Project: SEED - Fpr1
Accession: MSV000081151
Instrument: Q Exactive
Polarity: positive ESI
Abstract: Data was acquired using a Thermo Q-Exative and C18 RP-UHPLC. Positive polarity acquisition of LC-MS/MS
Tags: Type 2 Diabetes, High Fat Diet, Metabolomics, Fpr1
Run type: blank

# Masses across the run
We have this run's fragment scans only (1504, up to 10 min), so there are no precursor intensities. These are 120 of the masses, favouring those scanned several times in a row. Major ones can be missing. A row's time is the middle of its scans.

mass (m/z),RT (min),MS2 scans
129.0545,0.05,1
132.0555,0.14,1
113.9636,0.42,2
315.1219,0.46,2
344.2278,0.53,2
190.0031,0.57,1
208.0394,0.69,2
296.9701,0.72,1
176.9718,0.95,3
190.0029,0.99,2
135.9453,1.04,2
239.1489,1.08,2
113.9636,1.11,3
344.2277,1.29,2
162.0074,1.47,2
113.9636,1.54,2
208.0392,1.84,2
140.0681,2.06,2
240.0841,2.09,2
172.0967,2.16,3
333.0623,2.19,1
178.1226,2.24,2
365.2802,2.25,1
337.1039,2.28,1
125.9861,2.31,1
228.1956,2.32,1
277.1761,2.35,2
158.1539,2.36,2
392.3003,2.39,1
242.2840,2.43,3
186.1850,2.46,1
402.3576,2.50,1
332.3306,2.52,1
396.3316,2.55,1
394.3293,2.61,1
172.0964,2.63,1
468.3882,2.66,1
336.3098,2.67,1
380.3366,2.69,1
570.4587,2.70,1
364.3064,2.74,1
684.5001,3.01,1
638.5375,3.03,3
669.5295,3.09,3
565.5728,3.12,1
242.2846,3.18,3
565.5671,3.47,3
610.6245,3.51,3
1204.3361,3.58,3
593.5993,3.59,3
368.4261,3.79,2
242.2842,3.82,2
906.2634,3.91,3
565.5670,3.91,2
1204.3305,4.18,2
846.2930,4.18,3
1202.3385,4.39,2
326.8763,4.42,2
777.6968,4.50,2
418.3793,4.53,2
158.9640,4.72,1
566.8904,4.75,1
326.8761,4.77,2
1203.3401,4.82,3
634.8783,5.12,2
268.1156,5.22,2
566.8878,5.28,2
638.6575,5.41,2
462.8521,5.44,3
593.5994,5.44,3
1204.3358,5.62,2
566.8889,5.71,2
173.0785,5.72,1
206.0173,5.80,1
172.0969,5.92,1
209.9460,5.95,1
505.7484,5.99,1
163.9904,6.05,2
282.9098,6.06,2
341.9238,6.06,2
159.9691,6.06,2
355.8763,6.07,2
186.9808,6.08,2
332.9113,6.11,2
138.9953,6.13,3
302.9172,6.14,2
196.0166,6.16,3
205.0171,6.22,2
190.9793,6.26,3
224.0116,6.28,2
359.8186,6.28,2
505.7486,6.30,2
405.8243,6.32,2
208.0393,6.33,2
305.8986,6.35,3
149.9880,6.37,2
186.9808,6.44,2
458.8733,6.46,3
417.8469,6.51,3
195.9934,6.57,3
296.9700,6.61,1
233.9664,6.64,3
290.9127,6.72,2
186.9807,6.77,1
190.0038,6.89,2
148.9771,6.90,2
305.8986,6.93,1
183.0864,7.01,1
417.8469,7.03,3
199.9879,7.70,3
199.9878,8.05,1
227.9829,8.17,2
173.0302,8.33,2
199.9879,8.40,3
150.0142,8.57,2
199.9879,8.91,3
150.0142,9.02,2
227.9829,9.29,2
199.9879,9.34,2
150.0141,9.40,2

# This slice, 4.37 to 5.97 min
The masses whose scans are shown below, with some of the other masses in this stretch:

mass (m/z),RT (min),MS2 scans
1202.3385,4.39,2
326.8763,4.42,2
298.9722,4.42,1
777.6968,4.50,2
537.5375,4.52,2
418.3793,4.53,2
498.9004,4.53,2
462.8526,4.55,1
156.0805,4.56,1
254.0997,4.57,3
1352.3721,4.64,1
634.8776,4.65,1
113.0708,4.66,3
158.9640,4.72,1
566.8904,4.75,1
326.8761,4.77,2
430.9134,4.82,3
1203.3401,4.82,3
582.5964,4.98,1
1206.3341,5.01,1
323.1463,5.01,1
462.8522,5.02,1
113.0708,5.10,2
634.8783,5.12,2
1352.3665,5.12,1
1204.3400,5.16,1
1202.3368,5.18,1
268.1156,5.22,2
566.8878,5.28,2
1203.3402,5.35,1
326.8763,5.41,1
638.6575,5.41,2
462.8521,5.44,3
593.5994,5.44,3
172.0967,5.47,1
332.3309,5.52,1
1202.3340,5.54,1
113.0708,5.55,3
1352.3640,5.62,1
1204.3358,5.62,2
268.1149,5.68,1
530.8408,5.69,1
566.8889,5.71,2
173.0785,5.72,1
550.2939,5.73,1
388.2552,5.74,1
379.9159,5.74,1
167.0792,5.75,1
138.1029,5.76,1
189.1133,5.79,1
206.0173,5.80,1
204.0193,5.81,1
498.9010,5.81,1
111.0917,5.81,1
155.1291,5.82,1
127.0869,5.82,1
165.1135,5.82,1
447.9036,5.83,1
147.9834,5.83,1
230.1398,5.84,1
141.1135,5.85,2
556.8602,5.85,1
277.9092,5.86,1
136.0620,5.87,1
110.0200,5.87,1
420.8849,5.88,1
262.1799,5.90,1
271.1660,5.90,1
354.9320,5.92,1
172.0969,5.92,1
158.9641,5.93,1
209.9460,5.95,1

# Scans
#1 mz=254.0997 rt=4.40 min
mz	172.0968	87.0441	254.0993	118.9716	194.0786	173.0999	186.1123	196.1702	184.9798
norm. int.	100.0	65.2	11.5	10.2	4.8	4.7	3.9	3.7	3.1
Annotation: Tentatively 2-[acetyl(2-acetyloxyethyl)amino]ethyl acetate, CC(=O)OCCN(CCOC(C)=O)C(C)=O (C10H17NO5, [M+Na]+). Likely class: Carboxylic acids and derivatives.
Candidates for C10H17NO5 [M+Na]+, with the chance of each:
  65% 2-[acetyl(2-acetyloxyethyl)amino]ethyl acetate, CC(=O)OCCN(CCOC(C)=O)C(C)=O
  35% none of these
Fragment ions:
  87.0441 = C4H7O2+
  172.0968 = C8H14NO3+ loss of C2H3NaO2
  194.0786 = C8H13NNaO3+ loss of C2H4O2
  254.0993 = C10H17NNaO5+ (precursor)

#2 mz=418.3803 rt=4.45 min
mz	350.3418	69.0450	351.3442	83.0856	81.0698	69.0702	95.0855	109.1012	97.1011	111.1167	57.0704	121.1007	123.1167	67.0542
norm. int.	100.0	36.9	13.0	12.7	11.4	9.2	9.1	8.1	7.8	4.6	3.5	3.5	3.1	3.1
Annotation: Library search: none. Candidate ion formulas, none certain: C26H48N3O+ 0.09.

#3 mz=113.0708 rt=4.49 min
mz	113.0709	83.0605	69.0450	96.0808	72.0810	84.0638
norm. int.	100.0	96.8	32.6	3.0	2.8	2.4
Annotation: Ion C5H9N2O+, likely [M+H]+ of C5H8N2O; structure open.
Fragment ions:
  69.0450 = C3H5N2+ loss of C2H4O
  83.0605 = C4H7N2+ loss of CH2O
  113.0709 = C5H9N2O+ (precursor)

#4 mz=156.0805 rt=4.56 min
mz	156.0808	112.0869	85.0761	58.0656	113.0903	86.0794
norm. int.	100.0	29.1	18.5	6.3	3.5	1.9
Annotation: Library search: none. Formula: undetermined.

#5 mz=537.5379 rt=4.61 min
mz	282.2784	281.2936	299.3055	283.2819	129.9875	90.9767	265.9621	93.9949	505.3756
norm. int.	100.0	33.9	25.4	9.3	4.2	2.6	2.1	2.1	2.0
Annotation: Tentatively N-[2-(hexadecanoylamino)ethyl]hexadecanamide, CCCCCCCCCCCCCCCC(=O)NCCNC(=O)CCCCCCCCCCCCCCC or a related isomer (C34H68N2O2, [M+H]+). Likely class: Fatty Acyls.
Candidates for C34H68N2O2 [M+H]+, with the chance of each:
  48% N-[2-(hexadecanoylamino)ethyl]hexadecanamide, CCCCCCCCCCCCCCCC(=O)NCCNC(=O)CCCCCCCCCCCCCCC
  52% none of these
Fragment ions:
  281.2936 = C18H37N2+
  282.2784 = C18H36NO+
  299.3055 = C18H39N2O+

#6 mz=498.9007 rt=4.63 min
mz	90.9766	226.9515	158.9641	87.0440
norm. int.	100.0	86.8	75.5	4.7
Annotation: Likely salt cluster ion.

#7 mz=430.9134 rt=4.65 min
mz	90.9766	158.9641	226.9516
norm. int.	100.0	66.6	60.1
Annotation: Likely salt cluster ion.

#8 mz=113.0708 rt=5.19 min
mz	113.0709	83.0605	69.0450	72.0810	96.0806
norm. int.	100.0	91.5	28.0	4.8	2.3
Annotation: The ion is C5H9N2O+.
Fragment ions:
  69.0450 = C3H5N2+ loss of C2H4O
  83.0605 = C4H7N2+ loss of CH2O
  113.0709 = C5H9N2O+ (precursor)

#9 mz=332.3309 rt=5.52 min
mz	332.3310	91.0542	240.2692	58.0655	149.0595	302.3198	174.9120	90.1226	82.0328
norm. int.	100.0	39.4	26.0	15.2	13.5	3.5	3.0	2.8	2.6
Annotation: [M]+ of C23H42N: Benzyl-dimethyl-tetradecylammonium, CCCCCCCCCCCCCC[N+](C)(C)Cc1ccccc1, or an isomer much like it. Likely class: Benzene and substituted derivatives.
Candidates for C23H42N [M]+, with the chance of each:
  47% Benzyl-dimethyl-tetradecylammonium, CCCCCCCCCCCCCC[N+](C)(C)Cc1ccccc1
  53% none of these
Fragment ions:
  58.0655 = C3H8N+
  91.0542 = C7H7+
  240.2692 = C16H34N+ loss of C7H8
  332.3310 = C23H42N+ (precursor)

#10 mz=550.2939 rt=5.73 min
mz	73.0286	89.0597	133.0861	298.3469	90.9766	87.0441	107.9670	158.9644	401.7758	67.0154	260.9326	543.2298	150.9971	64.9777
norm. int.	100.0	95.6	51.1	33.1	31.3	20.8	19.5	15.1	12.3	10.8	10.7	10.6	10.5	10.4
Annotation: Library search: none. Formula: undetermined.

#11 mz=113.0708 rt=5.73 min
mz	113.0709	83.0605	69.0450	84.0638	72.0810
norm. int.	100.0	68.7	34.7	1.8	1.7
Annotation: Ion C5H9N2O+, likely [M+H]+ of C5H8N2O; structure open.
Fragment ions:
  69.0450 = C3H5N2+ loss of C2H4O
  83.0605 = C4H7N2+ loss of CH2O
  113.0709 = C5H9N2O+ (precursor)

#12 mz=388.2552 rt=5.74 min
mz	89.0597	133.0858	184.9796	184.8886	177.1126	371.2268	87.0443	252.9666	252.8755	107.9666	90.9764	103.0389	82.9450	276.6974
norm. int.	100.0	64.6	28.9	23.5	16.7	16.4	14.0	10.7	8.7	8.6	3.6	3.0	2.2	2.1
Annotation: [M+NH4]+ of C16H34O9: Octaethylene glycol, OCCOCCOCCOCCOCCOCCOCCOCCO, or an isomer much like it. Likely class: Organooxygen compounds.
Candidates for C16H34O9 [M+NH4]+, with the chance of each:
  45% Octaethylene glycol, OCCOCCOCCOCCOCCOCCOCCOCCO
  55% none of these
Fragment ions:
  87.0443 = C4H7O2+
  89.0597 = C4H9O2+
  133.0858 = C6H13O3+
  177.1126 = C8H17O4+
  371.2268 = C16H35O9+ loss of NH3

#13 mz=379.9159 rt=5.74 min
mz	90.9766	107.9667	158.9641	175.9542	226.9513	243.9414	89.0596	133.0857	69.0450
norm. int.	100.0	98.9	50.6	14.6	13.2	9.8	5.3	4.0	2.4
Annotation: Likely inorganic or metal-containing ion.

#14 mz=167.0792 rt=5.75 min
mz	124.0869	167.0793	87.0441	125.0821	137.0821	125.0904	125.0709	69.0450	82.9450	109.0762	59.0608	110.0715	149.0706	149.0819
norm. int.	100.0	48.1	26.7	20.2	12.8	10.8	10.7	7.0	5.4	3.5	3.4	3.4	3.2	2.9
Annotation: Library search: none. Formula: undetermined.

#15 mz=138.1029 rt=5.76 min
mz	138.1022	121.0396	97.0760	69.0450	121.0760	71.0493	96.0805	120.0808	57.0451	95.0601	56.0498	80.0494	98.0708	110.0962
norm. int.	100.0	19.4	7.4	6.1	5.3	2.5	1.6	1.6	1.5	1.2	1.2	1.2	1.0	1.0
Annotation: Tentative composition C7H12N3+. A better scan would help confirm this.

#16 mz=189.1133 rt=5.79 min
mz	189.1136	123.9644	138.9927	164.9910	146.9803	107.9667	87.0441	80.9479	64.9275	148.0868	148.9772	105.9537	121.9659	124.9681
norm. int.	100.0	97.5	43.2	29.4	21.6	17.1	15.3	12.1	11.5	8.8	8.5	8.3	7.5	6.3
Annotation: Tentative composition C10H13N4+. A better scan would help confirm this. Much of the strong signal is not assigned to this ion.

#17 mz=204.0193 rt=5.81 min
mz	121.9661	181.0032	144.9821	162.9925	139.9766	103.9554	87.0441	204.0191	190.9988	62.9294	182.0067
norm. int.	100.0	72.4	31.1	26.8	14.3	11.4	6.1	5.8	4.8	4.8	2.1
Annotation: Likely metal adduct ion.

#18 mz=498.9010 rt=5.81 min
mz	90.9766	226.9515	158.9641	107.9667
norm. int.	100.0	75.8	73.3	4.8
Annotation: Likely salt cluster ion.

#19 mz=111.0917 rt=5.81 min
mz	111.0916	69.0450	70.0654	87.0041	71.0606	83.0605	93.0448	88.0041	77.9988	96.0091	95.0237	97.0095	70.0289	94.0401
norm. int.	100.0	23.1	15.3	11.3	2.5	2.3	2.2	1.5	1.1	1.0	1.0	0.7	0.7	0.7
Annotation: The ion is C6H11N2+.
Fragment ions:
  69.0450 = C3H5N2+ loss of C3H6
  70.0654 = C4H8N+ loss of C2H3N
  71.0606 = C3H7N2+ loss of C3H4
  83.0605 = C4H7N2+ loss of C2H4
  111.0916 = C6H11N2+ (precursor)

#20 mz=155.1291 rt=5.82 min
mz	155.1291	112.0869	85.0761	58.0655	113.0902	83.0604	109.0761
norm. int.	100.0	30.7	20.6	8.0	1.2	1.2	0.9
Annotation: Tentatively 1,3,6,8-tetrazatricyclo[4.3.1.13,8]undecane, C1CN2CN3CN1CN(C2)C3 or a related isomer (C7H14N4, [M+H]+).
Candidates, with the chance of each:
  39% 1,3,6,8-tetrazatricyclo[4.3.1.13,8]undecane, C1CN2CN3CN1CN(C2)C3 as [M+H]+
  8% 2-methyl-1,3,5,7-tetrazatricyclo[3.3.1.13,7]decane, CC1N2CN3CN(C2)CN1C3 as [M+H]+
  5% 1-methyl-3,5,7-triaza-1-azoniatricyclo[3.3.1.13,7]decane, C[N+]12CN3CN(CN(C3)C1)C2 as [M]+
  48% none of these
Fragment ions:
  58.0655 = C3H8N+ loss of C4H7N3
  85.0761 = C4H9N2+ loss of C3H6N2
  112.0869 = C5H10N3+ loss of C2H5N
  155.1291 = C7H15N4+ (precursor)

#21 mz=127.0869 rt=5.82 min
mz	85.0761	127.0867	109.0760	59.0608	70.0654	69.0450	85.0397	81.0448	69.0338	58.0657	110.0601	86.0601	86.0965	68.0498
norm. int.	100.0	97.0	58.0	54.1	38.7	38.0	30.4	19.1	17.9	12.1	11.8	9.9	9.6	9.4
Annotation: Ion C6H11N2O+, likely [M+H]+ of C6H10N2O; structure open.
Fragment ions:
  58.0657 = C3H8N+ loss of C3H3NO
  59.0608 = C2H7N2+ loss of C4H4O
  68.0498 = C4H6N+ loss of C2H5NO
  69.0338 = C4H5O+ loss of C2H6N2
  69.0450 = C3H5N2+ loss of C3H6O
  70.0654 = C4H8N+ loss of C2H3NO
  81.0448 = C4H5N2+ loss of C2H6O
  85.0397 = C3H5N2O+ loss of C3H6
  85.0761 = C4H9N2+ loss of C2H2O
  86.0601 = C4H8NO+ loss of C2H3N
  109.0760 = C6H9N2+ loss of H2O
  110.0601 = C6H8NO+ loss of NH3
  127.0867 = C6H11N2O+ (precursor)

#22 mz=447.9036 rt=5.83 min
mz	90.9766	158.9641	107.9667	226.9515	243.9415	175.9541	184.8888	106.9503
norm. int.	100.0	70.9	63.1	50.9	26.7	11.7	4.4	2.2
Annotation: Likely inorganic or metal-containing ion.

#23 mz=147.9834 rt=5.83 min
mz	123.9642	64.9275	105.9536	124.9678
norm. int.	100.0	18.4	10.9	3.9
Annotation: Likely inorganic or metal-containing ion.

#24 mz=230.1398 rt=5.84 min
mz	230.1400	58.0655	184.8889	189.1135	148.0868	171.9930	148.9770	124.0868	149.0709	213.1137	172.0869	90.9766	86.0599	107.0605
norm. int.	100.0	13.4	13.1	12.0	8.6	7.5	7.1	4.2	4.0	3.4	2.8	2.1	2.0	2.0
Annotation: Tentative composition C12H16N5+.
Fragment ions:
  58.0655 = C3H8N+
  107.0605 = C6H7N2+
  124.0868 = C6H10N3+
  148.0868 = C8H10N3+ loss of C4H6N2
  172.0869 = C10H10N3+ loss of C2H6N2
  189.1135 = C10H13N4+ loss of C2H3N
  213.1137 = C12H13N4+ loss of NH3
  230.1400 = C12H16N5+ (precursor)

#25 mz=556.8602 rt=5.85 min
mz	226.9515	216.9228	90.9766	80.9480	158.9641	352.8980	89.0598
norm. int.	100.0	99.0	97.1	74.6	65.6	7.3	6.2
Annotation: Likely inorganic or metal-containing ion.

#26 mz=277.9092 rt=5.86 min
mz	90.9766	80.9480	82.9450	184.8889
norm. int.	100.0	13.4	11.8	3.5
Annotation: Likely inorganic or metal-containing ion.

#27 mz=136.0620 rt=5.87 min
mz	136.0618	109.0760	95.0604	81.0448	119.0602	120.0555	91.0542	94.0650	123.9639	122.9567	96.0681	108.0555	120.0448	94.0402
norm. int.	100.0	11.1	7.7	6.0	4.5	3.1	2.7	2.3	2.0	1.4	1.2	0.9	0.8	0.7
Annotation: The ion is C5H6N5+.

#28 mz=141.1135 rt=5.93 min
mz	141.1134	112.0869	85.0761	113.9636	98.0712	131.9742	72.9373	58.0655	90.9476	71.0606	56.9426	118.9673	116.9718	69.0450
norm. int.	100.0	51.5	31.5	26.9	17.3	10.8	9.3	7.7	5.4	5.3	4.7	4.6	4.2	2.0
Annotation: Tentatively 1,3,5,7-tetrazatricyclo[5.1.1.13,5]decane, C1N2CN1CN1CN(C1)C2 or a related isomer (C6H12N4, [M+H]+).
Fragment ions:
  58.0655 = C3H8N+ loss of C3H5N3
  71.0606 = C3H7N2+ loss of C3H6N2
  85.0761 = C4H9N2+ loss of C2H4N2
  98.0712 = C4H8N3+ loss of C2H5N
  112.0869 = C5H10N3+ loss of CH3N
  141.1134 = C6H13N4+ (precursor)

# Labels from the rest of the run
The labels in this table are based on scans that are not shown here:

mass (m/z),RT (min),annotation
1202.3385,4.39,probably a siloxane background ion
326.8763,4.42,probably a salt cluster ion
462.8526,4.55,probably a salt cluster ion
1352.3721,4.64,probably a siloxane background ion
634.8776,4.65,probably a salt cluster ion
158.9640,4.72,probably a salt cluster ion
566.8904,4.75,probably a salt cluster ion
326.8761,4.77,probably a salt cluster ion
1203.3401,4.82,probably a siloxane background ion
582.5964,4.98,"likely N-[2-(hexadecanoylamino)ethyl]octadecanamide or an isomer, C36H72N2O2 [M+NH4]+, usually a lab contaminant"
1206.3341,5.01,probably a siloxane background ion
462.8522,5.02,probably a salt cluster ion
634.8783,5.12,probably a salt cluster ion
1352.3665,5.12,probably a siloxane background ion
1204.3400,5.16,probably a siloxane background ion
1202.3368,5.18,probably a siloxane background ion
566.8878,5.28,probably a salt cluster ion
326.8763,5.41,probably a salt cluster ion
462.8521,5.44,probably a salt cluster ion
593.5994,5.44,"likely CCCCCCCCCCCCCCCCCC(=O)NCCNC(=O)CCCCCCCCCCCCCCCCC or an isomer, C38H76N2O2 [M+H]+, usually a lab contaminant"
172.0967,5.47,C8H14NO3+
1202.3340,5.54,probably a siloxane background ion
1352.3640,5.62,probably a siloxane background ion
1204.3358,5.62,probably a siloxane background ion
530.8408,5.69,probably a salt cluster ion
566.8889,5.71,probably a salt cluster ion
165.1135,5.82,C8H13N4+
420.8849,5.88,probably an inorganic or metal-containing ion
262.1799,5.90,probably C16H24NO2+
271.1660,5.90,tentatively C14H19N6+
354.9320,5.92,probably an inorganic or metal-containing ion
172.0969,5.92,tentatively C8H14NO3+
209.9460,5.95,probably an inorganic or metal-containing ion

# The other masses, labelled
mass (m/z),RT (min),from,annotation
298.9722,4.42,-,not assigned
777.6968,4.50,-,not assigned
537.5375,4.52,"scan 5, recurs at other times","tentatively N-[2-(hexadecanoylamino)ethyl]hexadecanamide or an isomer, C34H68N2O2 [M+H]+, usually a lab contaminant (perhaps background, or a peak's tail)"
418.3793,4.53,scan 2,not assigned
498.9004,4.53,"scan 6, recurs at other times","probably a salt cluster ion (perhaps background, or a peak's tail)"
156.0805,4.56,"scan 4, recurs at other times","not assigned (perhaps background, or a peak's tail)"
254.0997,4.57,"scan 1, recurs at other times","tentatively 2-[acetyl(2-acetyloxyethyl)amino]ethyl acetate, C10H17NO5 [M+Na]+, usually a lab contaminant (perhaps background, or a peak's tail)"
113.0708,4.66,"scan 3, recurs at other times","probably C5H8N2O [M+H]+ (perhaps background, or a peak's tail)"
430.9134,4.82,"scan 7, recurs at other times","probably a salt cluster ion (perhaps background, or a peak's tail)"
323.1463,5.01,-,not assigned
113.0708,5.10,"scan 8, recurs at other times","C5H9N2O+ (perhaps background, or a peak's tail)"
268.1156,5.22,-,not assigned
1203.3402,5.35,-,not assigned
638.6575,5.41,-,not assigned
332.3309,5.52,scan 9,"Benzyl-dimethyl-tetradecylammonium or an isomer, C23H42N [M]+, usually a lab contaminant"
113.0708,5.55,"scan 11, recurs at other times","probably C5H8N2O [M+H]+ (perhaps background, or a peak's tail)"
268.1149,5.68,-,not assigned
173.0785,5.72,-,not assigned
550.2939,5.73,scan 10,not assigned
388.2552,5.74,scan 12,"Octaethylene glycol or an isomer, C16H34O9 [M+NH4]+, usually a lab contaminant"
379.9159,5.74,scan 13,probably an inorganic or metal-containing ion
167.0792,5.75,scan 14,not assigned
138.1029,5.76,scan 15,tentatively C7H12N3+
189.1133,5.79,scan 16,tentatively C10H13N4+ (the spectrum may be mixed)
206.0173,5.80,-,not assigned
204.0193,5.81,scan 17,probably a metal adduct ion
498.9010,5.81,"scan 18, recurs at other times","probably a salt cluster ion (perhaps background, or a peak's tail)"
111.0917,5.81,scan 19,C6H11N2+
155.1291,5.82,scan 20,"tentatively 1,3,6,8-tetrazatricyclo[4.3.1.13,8]undecane or an isomer, C7H14N4 [M+H]+, usually a lab contaminant"
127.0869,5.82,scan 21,probably C6H10N2O [M+H]+
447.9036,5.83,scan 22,probably an inorganic or metal-containing ion
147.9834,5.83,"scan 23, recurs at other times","probably an inorganic or metal-containing ion (perhaps background, or a peak's tail)"
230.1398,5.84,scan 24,tentatively C12H16N5+
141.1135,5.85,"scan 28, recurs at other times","tentatively 1,3,5,7-tetrazatricyclo[5.1.1.13,5]decane or an isomer, C6H12N4 [M+H]+, usually a lab contaminant (perhaps background, or a peak's tail)"
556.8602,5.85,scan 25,probably an inorganic or metal-containing ion
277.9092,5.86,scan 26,probably an inorganic or metal-containing ion
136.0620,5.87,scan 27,probably C5H6N5+
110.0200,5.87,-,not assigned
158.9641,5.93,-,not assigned